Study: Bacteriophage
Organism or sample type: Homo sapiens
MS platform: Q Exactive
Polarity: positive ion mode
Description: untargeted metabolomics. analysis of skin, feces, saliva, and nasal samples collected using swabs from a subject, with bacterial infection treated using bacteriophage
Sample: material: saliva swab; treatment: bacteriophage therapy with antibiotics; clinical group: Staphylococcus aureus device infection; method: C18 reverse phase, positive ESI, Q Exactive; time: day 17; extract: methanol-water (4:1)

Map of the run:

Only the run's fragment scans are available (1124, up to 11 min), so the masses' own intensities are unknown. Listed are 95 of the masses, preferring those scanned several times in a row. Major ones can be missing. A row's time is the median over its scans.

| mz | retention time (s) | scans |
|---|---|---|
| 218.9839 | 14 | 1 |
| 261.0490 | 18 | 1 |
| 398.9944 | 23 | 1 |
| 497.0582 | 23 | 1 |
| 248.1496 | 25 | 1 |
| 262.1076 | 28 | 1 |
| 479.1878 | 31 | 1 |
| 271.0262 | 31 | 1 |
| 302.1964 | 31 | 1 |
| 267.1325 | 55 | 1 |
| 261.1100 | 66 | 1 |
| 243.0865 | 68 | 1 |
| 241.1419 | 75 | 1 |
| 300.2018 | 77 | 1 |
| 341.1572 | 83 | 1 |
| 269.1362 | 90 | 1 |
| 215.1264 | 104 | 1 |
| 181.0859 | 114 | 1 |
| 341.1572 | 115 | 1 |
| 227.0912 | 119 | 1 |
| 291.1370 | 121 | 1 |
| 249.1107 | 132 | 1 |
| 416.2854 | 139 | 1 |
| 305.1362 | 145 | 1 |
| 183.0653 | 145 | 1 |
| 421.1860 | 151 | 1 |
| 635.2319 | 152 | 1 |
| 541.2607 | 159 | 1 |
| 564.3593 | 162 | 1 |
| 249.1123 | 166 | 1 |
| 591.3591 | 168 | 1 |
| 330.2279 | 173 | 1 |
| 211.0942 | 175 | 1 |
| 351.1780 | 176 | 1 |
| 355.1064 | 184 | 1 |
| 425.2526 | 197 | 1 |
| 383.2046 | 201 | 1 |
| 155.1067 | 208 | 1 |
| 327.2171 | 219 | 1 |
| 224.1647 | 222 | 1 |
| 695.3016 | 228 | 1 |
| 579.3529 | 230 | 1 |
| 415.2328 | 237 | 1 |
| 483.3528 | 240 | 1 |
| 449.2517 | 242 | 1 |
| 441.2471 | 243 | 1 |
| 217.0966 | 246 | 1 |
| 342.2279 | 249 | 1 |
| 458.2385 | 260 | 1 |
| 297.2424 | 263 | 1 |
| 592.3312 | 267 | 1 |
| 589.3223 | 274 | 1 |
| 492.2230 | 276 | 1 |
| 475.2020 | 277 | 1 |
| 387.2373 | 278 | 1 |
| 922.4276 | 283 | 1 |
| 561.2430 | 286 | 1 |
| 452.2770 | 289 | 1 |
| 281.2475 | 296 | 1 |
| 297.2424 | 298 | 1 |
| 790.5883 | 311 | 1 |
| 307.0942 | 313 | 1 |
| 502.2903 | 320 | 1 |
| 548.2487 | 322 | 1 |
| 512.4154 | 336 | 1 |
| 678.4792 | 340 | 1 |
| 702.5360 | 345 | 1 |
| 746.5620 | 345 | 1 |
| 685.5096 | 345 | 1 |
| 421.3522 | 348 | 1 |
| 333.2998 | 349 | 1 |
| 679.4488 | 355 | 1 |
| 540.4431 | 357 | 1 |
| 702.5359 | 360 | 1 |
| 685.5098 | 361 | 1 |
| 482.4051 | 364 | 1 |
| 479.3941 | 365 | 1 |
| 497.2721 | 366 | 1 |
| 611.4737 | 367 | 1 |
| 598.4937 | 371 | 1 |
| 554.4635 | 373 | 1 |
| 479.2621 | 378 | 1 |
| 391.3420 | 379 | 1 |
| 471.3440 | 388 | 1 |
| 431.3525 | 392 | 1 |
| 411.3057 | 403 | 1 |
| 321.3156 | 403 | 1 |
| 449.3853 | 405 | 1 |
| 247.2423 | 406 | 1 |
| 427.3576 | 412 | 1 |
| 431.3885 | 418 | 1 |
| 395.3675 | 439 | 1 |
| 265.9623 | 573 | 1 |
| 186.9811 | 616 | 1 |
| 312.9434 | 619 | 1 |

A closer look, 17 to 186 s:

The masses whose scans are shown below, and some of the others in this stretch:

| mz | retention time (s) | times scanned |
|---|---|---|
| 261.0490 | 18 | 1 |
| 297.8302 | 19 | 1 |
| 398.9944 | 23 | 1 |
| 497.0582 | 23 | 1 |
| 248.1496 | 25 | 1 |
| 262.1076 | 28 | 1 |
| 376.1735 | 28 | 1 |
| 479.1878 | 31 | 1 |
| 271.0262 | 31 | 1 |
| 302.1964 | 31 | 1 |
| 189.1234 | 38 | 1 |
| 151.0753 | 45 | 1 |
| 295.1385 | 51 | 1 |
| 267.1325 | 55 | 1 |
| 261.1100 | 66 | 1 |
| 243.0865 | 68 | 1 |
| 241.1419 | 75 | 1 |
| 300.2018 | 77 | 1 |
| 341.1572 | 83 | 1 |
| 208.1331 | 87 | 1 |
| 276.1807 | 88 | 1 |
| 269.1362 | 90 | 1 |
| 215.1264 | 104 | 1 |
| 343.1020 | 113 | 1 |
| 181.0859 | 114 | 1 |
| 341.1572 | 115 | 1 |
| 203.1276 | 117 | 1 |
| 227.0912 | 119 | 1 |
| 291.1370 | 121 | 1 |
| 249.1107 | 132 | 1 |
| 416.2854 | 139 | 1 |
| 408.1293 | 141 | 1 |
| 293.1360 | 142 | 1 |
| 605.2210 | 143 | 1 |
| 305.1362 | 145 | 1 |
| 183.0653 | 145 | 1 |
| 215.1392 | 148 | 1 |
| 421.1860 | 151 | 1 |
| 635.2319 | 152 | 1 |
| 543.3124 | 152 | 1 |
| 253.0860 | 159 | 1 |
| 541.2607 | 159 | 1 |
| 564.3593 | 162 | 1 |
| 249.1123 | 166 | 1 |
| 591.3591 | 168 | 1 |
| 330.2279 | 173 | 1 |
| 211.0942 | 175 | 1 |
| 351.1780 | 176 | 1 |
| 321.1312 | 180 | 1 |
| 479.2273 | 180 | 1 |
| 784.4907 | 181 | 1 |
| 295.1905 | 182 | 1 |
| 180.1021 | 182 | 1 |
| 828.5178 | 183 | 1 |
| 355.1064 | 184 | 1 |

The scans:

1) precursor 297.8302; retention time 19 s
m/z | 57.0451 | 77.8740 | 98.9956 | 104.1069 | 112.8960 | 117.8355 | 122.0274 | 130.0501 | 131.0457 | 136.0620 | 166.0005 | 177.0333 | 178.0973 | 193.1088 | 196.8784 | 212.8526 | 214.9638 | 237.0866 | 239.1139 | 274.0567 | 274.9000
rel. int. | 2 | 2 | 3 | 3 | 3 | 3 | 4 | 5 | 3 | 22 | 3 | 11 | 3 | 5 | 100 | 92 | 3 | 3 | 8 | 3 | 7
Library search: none. No confident formula.

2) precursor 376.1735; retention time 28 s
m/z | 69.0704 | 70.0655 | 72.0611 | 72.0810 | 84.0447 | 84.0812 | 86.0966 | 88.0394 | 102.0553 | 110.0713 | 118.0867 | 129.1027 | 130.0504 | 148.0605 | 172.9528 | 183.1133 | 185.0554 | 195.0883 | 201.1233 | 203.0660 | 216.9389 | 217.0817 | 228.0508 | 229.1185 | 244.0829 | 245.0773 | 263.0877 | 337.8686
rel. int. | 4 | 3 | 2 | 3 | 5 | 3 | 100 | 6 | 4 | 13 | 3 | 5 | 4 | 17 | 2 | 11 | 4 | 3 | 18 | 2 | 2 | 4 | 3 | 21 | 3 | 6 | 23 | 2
[M+H]+ of C15H25N3O8; a weak lead is Ile-Asp-Glu, CCC(C)C(N)C(=O)NC(CC(=O)O)C(=O)NC(CCC(=O)O)C(=O)O or something close to it. Likely class: Polypeptides.
Chance of each structure for C15H25N3O8 [M+H]+:
  Ile-Asp-Glu, CCC(C)C(N)C(=O)NC(CC(=O)O)C(=O)NC(CCC(=O)O)C(=O)O 0.38
  Leu-Asp-Glu, CC(C)CC(N)C(=O)NC(CC(=O)O)C(=O)NC(CCC(=O)O)C(=O)O 0.05
  something else 0.57
Peak formulas, by exact mass:
  84.0447: C4H6NO+
  86.0966: C5H12N+
  88.0394: C3H6NO2+
  102.0553: C4H8NO2+
  110.0713: C5H8N3+
  129.1027: C6H13N2O+
  130.0504: C5H8NO3+
  148.0605: C5H10NO4+
  183.1133: C9H15N2O2+ (C6H11NO6 lost)
  185.0554: C7H9N2O4+ (C8H17NO4 lost)
  201.1233: C9H17N2O3+ (C6H9NO5 lost)
  229.1185: C10H17N2O4+ (C5H9NO4 lost)
  245.0773: C9H13N2O6+ (C6H13NO2 lost)
  263.0877: C9H15N2O7+ (C6H11NO lost)

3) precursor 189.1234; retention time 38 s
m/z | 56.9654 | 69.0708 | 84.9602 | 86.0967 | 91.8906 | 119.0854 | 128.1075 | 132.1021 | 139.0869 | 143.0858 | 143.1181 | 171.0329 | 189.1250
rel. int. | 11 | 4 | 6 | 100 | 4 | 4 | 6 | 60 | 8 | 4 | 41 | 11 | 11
Likely formula C8H16N2O3 ([M+H]+, ion C8H17N2O3+). Likely class: Carboxylic acids and derivatives.
Chance of each structure for C8H16N2O3 [M+H]+:
  Gly-Ile, CCC(C)C(NC(=O)CN)C(=O)O 0.15
  Gly-Leu, CC(C)CC(NC(=O)CN)C(=O)O 0.12
  something else 0.73
Peak formulas, by exact mass:
  86.0967: C5H12N+ (C3H5NO3 lost)
  128.1075: C7H14NO+ (CH3NO2 lost)
  132.1021: C6H14NO2+ (C2H3NO lost)
  139.0869: C7H11N2O+
  143.1181: C7H15N2O+ (CH2O2 lost)
  189.1250: C8H17N2O3+ precursor

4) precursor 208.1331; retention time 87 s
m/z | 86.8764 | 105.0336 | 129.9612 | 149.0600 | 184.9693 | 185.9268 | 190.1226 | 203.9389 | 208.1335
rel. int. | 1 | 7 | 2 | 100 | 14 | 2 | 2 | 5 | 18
Likely Benzoylcholine, C[N+](C)(C)CCOC(=O)c1ccccc1 (C12H18NO2, [M]+). Likely class: Benzene and substituted derivatives.
Chance of each structure for C12H18NO2 [M]+:
  Benzoylcholine, C[N+](C)(C)CCOC(=O)c1ccccc1 0.81
  something else 0.19
Peak formulas, by exact mass:
  105.0336: C7H5O+ benzoyl
  149.0600: C9H9O2+ (*CCOC(=O)c1ccccc1)
  208.1335: C12H18NO2+ precursor

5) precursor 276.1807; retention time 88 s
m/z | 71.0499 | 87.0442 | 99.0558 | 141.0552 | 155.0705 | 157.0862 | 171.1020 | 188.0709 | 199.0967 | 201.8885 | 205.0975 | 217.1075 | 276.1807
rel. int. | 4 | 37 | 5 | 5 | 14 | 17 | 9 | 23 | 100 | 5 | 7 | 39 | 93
Ion formula C13H26NO5+; adduct and structure open.
Chance of each structure for C13H26NO5 [M]+:
  C[N+](C)(C)CCOC(=O)CC(O)CCCCC(=O)O (in silico) 0.13
  something else 0.87
Peak formulas, by exact mass:
  87.0442: C4H7O2+ (C9H19NO3 lost)
  141.0552: C7H9O3+
  157.0862: C8H13O3+ (C5H13NO2 lost)
  171.1020: C9H15O3+ (C4H11NO2 lost)
  199.0967: C10H15O4+
  217.1075: C10H17O5+ (C3H9N lost)
  276.1807: C13H26NO5+ precursor

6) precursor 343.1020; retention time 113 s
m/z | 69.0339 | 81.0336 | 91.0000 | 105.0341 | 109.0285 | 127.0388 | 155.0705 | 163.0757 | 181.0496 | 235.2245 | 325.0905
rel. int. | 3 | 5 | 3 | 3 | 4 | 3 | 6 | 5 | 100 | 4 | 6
Ion formula C15H19O9+; adduct and structure open. Likely class: Tannins.
Peak formulas, by exact mass:
  81.0336: C5H5O+
  155.0705: C8H11O3+ (C7H8O6 lost)
  163.0757: C10H11O2+ (C5H8O7 lost)
  181.0496: C9H9O4+ (C6H10O5 lost)

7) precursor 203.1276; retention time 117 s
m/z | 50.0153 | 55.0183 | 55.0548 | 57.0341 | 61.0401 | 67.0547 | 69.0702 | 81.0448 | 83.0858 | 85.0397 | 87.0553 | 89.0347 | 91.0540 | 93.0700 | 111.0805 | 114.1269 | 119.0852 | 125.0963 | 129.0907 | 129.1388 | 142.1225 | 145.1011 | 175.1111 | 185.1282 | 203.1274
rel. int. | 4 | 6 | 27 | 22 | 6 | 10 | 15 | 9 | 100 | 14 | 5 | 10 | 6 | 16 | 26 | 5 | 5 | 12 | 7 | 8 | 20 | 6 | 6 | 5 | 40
Ion formula C10H19O4+; adduct and structure open.
Chance of each structure:
  O=C(CCCCCCO)OCC(O)CO as [M+H-H2O]+ (in silico) 0.11
  2,3-dihydroxypropyl hept-4-enoate, CCC=CCCC(=O)OCC(O)CO as [M+H]+ 0.04
  something else 0.85
Peak formulas, by exact mass:
  55.0183: C3H3O+ (C7H16O3 lost)
  55.0548: C4H7+ (C6H12O4 lost)
  57.0341: C3H5O+ (C7H14O3 lost)
  67.0547: C5H7+ (C5H12O4 lost)
  69.0702: C5H9+ (C5H10O4 lost)
  83.0858: C6H11+ (C4H8O4 lost)
  91.0540: C7H7+
  93.0700: C7H9+
  111.0805: C7H11O+ (C3H8O3 lost)
  119.0852: C9H11+
  125.0963: C8H13O+ (C2H6O3 lost)
  129.0907: C7H13O2+ (C3H6O2 lost)
  203.1274: C10H19O4+ precursor

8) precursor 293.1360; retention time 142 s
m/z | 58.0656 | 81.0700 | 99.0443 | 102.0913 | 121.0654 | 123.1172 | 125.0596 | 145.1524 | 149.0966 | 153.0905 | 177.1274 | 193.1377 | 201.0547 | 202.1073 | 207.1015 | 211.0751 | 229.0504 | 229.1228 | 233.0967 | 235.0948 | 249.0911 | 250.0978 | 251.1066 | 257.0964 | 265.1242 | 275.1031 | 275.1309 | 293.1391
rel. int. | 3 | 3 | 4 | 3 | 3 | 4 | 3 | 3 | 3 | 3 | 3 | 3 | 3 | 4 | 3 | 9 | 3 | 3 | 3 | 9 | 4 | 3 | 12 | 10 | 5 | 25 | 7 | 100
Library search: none. No confident formula. By mass alone: 149.0966 C10H13O+, 125.0596 C7H9O2+, 123.1172 C9H15+, 121.0654 C8H9O+, 102.0913 C5H12NO+, 99.0443 C5H7O2+, 81.0700 C6H9+, 58.0656 C3H8N+.

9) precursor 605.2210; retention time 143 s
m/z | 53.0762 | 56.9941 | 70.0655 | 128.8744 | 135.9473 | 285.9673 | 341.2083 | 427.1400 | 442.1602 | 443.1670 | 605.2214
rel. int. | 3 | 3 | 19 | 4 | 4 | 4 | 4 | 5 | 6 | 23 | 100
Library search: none. No confident formula. Mass differences fit C6H10O5 to 443.1670. By mass alone: 70.0655 C4H8N+.

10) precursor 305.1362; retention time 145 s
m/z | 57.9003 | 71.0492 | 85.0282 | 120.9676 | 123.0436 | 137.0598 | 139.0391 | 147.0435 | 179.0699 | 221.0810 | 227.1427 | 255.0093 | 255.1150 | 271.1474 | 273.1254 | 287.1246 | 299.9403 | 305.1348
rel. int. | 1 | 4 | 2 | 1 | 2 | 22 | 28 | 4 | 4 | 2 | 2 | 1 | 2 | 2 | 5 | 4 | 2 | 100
Likely formula C15H22O5 ([M+Na]+, ion C15H22NaO5+).
Peak formulas, by exact mass:
  71.0492: C4H7O+
  85.0282: C4H5O2+
  123.0436: C7H7O2+ (C8H15NaO3 lost)
  137.0598: C8H9O2+ (C7H13NaO3 lost)
  139.0391: C7H7O3+ (C8H15NaO2 lost)
  147.0435: C9H7O2+
  179.0699: C10H11O3+ (C5H11NaO2 lost)
  221.0810: C12H13O4+
  305.1348: C15H22NaO5+ precursor

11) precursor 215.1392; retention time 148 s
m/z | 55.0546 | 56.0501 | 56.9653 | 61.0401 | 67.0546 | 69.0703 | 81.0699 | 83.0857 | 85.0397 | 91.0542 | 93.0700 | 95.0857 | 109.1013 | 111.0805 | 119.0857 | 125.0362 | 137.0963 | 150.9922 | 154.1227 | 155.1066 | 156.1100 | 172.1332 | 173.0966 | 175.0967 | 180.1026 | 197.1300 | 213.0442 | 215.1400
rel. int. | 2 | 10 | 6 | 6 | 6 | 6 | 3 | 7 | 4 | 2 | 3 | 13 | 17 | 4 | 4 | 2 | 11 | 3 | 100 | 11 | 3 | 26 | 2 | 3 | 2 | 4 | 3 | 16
Likely formula C10H18N2O3 ([M+H]+, ion C10H19N2O3+).
Chance of each structure for C10H18N2O3 [M+H]+:
  Dethiobiotin, CC1NC(=O)NC1CCCCCC(=O)O 0.37
  2-[1-[(carbamoylamino)methyl]cyclohexyl]acetic acid, NC(=O)NCC1(CC(=O)O)CCCCC1 0.04
  something else 0.59
Peak formulas, by exact mass:
  56.0501: C3H6N+ (C7H13NO3 lost)
  67.0546: C5H7+ (C5H12N2O3 lost)
  69.0703: C5H9+ (C5H10N2O3 lost)
  83.0857: C6H11+ (C4H8N2O3 lost)
  85.0397: C3H5N2O+ (C7H14O2 lost)
  95.0857: C7H11+ (C3H8N2O3 lost)
  109.1013: C8H13+ (C2H6N2O3 lost)
  119.0857: C9H11+
  137.0963: C9H13O+ (CH6N2O2 lost)
  154.1227: C9H16NO+ (CH3NO2 lost)
  155.1066: C9H15O2+ (CH4N2O lost)
  172.1332: C9H18NO2+ (HNCO lost)
  215.1400: C10H19N2O3+ precursor

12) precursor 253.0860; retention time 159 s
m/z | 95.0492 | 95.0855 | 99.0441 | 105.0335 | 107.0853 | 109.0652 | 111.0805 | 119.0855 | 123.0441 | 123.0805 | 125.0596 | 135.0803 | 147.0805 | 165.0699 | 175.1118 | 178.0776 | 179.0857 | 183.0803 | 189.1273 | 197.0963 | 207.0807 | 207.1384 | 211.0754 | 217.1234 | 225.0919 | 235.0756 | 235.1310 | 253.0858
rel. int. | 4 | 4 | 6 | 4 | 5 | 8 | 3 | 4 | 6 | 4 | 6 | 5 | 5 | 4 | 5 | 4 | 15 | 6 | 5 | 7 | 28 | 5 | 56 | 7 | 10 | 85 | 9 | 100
Ion formula C16H13O3+; adduct and structure open.
Peak formulas, by exact mass:
  95.0492: C6H7O+ (C10H6O2 lost)
  99.0441: C5H7O2+ (C11H6O lost)
  105.0335: C7H5O+ (C9H8O2 lost)
  123.0441: C7H7O2+ (C9H6O lost)
  165.0699: C13H9+ (C3H4O3 lost)
  179.0857: C14H11+ (C2H2O3 lost)
  183.0803: C13H11O+ (C3H2O2 lost)
  197.0963: C14H13O+ (C2O2 lost)
  207.0807: C15H11O+ (CH2O2 lost)
  211.0754: C14H11O2+ (C2H2O lost)
  225.0919: C15H13O2+ (CO lost)
  235.0756: C16H11O2+ (H2O lost)
  253.0858: C16H13O3+ precursor

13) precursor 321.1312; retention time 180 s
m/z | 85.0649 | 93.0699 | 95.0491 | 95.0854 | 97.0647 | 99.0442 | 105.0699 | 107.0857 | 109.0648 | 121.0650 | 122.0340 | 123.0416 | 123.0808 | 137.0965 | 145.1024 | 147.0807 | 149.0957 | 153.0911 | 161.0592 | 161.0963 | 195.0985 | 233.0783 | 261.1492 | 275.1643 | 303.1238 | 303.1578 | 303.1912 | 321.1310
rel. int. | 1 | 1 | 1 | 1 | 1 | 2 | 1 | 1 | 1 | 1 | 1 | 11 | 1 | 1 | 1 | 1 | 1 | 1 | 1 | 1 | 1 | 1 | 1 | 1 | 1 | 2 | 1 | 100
Best ion formula, uncertain: C15H22NaO6+.
Peak formulas, by exact mass:
  85.0649: C5H9O+
  93.0699: C7H9+
  95.0491: C6H7O+
  95.0854: C7H11+
  97.0647: C6H9O+
  99.0442: C5H7O2+
  105.0699: C8H9+
  107.0857: C8H11+
  109.0648: C7H9O+
  121.0650: C8H9O+
  123.0416: C5H8NaO2+ (C10H14O4 lost)
  123.0808: C8H11O+ (C7H11NaO5 lost)
  137.0965: C9H13O+ (C6H9NaO5 lost)
  147.0807: C10H11O+ (C5H11NaO5 lost)
  149.0957: C10H13O+ (C5H9NaO5 lost)
  153.0911: C9H13O2+ (C6H9NaO4 lost)
  161.0592: C10H9O2+
  161.0963: C11H13O+ (C4H9NaO5 lost)
  195.0985: C9H16NaO3+ (C6H6O3 lost)
  233.0783: C11H14NaO4+ (C4H8O2 lost)
  321.1310: C15H22NaO6+ precursor

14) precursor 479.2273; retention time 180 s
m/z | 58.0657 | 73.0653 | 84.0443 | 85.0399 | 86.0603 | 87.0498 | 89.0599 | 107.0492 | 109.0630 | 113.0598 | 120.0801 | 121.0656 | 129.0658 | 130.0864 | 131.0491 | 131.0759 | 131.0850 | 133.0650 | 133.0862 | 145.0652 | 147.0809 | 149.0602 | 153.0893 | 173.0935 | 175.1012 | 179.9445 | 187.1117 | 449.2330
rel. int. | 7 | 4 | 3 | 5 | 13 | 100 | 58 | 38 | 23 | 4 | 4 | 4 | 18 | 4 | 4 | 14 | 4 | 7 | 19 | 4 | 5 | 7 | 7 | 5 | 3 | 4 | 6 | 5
Best ion formula, uncertain: C25H35O9+. This scan alone may not settle the call.

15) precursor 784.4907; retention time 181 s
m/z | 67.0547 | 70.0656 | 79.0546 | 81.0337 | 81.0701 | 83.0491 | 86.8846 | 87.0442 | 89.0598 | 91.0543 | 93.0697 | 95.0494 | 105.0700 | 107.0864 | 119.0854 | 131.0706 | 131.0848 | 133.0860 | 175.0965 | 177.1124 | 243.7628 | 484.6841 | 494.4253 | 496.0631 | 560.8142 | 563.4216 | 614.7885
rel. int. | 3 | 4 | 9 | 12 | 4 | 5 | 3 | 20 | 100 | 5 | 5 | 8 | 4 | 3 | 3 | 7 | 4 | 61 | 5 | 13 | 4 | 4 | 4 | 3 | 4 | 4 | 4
Likely HO-PEG17-OH, OCCOCCOCCOCCOCCOCCOCCOCCOCCOCCOCCOCCOCCOCCOCCOCCOCCO (C34H70O18, [M+NH4]+). Likely class: Organooxygen compounds. This scan alone may not settle the call.
Chance of each structure for C34H70O18 [M+NH4]+:
  HO-PEG17-OH, OCCOCCOCCOCCOCCOCCOCCOCCOCCOCCOCCOCCOCCOCCOCCOCCOCCO 0.79
  something else 0.21
Peak formulas, by exact mass:
  79.0546: C6H7+
  81.0337: C5H5O+
  83.0491: C5H7O+
  87.0442: C4H7O2+
  89.0598: C4H9O2+ (*CCOCCO)
  91.0543: C7H7+
  93.0697: C7H9+
  95.0494: C6H7O+
  105.0700: C8H9+
  131.0706: C6H11O3+
  133.0860: C6H13O3+ (*CCOCCOCCO)
  175.0965: C8H15O4+
  177.1124: C8H17O4+ (*CCOCCOCCOCCO)

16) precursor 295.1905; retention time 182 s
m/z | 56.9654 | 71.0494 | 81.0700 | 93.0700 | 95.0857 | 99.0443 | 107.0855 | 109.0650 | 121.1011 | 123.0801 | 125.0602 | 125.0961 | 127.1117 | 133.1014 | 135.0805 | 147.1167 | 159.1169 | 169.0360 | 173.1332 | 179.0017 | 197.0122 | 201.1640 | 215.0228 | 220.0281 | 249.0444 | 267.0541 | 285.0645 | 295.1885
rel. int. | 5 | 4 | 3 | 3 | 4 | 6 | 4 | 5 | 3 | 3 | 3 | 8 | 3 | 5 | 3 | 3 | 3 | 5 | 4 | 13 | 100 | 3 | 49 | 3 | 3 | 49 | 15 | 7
Likely formula C17H26O4 ([M+H]+, ion C17H27O4+). Much of the strong signal is not assigned to this ion.

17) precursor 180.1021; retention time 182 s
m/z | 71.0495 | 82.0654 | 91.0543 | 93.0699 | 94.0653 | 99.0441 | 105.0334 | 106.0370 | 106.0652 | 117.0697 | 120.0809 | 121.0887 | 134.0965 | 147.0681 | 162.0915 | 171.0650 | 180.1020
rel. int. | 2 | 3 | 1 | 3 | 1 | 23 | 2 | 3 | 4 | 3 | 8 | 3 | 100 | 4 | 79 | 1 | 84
Likely formula C10H13NO2 ([M+H]+, ion C10H14NO2+).
Peak formulas, by exact mass:
  99.0441: C5H7O2+ (C5H7N lost)
  106.0652: C7H8N+ (C3H6O2 lost)
  120.0809: C8H10N+ (C2H4O2 lost)
  134.0965: C9H12N+ (CH2O2 lost)
  162.0915: C10H12NO+ (H2O lost)
  180.1020: C10H14NO2+ precursor

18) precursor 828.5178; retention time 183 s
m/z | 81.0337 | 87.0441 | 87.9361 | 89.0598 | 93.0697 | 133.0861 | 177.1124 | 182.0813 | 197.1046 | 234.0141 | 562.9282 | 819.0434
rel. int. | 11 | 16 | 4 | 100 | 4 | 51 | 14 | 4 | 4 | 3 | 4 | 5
[M+NH4]+ of C36H74O19; best candidate, uncertain: OCCOCCOCCOCCOCCOCCOCCOCCOCCOCCOCCOCCOCCOCCOCCOCCOCCOCCO. Likely class: Organooxygen compounds.
Chance of each structure for C36H74O19 [M+NH4]+:
  OCCOCCOCCOCCOCCOCCOCCOCCOCCOCCOCCOCCOCCOCCOCCOCCOCCOCCO 0.68
  something else 0.32
Peak formulas, by exact mass:
  81.0337: C5H5O+
  87.0441: C4H7O2+
  89.0598: C4H9O2+
  93.0697: C7H9+
  133.0861: C6H13O3+
  177.1124: C8H17O4+

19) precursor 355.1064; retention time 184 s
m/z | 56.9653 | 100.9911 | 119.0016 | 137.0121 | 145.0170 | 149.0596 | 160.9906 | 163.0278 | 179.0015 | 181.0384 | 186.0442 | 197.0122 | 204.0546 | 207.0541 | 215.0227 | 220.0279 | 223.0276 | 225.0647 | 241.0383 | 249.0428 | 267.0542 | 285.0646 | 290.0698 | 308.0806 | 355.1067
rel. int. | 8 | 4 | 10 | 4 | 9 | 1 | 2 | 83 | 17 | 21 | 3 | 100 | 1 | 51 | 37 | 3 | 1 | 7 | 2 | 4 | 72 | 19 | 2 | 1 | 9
Likely metal adduct ion.

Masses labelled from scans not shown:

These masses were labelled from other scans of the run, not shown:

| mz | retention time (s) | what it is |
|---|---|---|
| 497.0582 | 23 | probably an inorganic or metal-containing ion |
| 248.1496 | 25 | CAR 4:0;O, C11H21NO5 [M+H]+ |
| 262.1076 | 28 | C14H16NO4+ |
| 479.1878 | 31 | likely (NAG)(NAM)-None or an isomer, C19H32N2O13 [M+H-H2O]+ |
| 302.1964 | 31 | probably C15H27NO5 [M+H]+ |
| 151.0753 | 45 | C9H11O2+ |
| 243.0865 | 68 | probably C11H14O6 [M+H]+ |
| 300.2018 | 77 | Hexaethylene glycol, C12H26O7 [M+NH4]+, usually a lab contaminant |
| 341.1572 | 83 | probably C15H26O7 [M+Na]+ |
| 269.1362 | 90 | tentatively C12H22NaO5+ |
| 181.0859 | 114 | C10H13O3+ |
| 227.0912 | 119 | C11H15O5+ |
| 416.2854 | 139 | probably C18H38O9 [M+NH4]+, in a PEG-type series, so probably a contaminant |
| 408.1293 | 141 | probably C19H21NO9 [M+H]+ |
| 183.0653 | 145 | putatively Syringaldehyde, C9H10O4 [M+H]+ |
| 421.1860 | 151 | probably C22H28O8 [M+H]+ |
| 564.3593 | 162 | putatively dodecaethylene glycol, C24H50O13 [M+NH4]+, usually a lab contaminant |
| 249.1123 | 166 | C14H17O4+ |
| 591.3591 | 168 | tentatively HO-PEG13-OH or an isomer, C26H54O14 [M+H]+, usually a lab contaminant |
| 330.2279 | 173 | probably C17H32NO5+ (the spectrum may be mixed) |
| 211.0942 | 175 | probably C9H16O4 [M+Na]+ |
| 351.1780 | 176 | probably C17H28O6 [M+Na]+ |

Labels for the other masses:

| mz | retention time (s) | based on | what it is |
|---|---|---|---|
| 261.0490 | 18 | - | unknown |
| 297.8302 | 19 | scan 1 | unknown |
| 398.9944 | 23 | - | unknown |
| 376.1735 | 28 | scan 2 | tentatively Ile-Asp-Glu or an isomer, C15H25N3O8 [M+H]+ |
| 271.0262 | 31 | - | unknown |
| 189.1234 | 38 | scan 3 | probably C8H16N2O3 [M+H]+ |
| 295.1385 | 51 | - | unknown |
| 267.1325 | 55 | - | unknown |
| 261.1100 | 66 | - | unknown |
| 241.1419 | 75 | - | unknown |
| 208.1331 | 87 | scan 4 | likely Benzoylcholine, C12H18NO2 [M]+ |
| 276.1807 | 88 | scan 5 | C13H26NO5+ |
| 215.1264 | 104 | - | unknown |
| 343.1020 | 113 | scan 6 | C15H19O9+ |
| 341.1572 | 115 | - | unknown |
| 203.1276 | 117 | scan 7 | C10H19O4+ |
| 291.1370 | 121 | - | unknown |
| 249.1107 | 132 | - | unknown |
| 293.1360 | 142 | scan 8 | unknown |
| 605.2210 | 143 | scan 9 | unknown |
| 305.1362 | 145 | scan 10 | probably C15H22O5 [M+Na]+ |
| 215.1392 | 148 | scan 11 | probably C10H18N2O3 [M+H]+ |
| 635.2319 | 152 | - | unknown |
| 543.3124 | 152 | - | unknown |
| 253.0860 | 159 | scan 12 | C16H13O3+ |
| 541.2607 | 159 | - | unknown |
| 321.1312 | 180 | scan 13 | tentatively C15H22NaO6+ |
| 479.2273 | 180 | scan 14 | tentatively C25H35O9+ |
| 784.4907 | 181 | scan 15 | likely HO-PEG17-OH, C34H70O18 [M+NH4]+, usually a lab contaminant |
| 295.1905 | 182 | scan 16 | probably C17H26O4 [M+H]+ (the spectrum may be mixed) |
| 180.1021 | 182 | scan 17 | probably C10H13NO2 [M+H]+ |
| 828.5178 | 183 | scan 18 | tentatively OCCOCCOCCOCCOCCOCCOCCOCCOCCOCCOCCOCCOCCOCCOCCOCCOCCOCCO, C36H74O19 [M+NH4]+, usually a lab contaminant |
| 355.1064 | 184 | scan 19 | probably a metal adduct ion |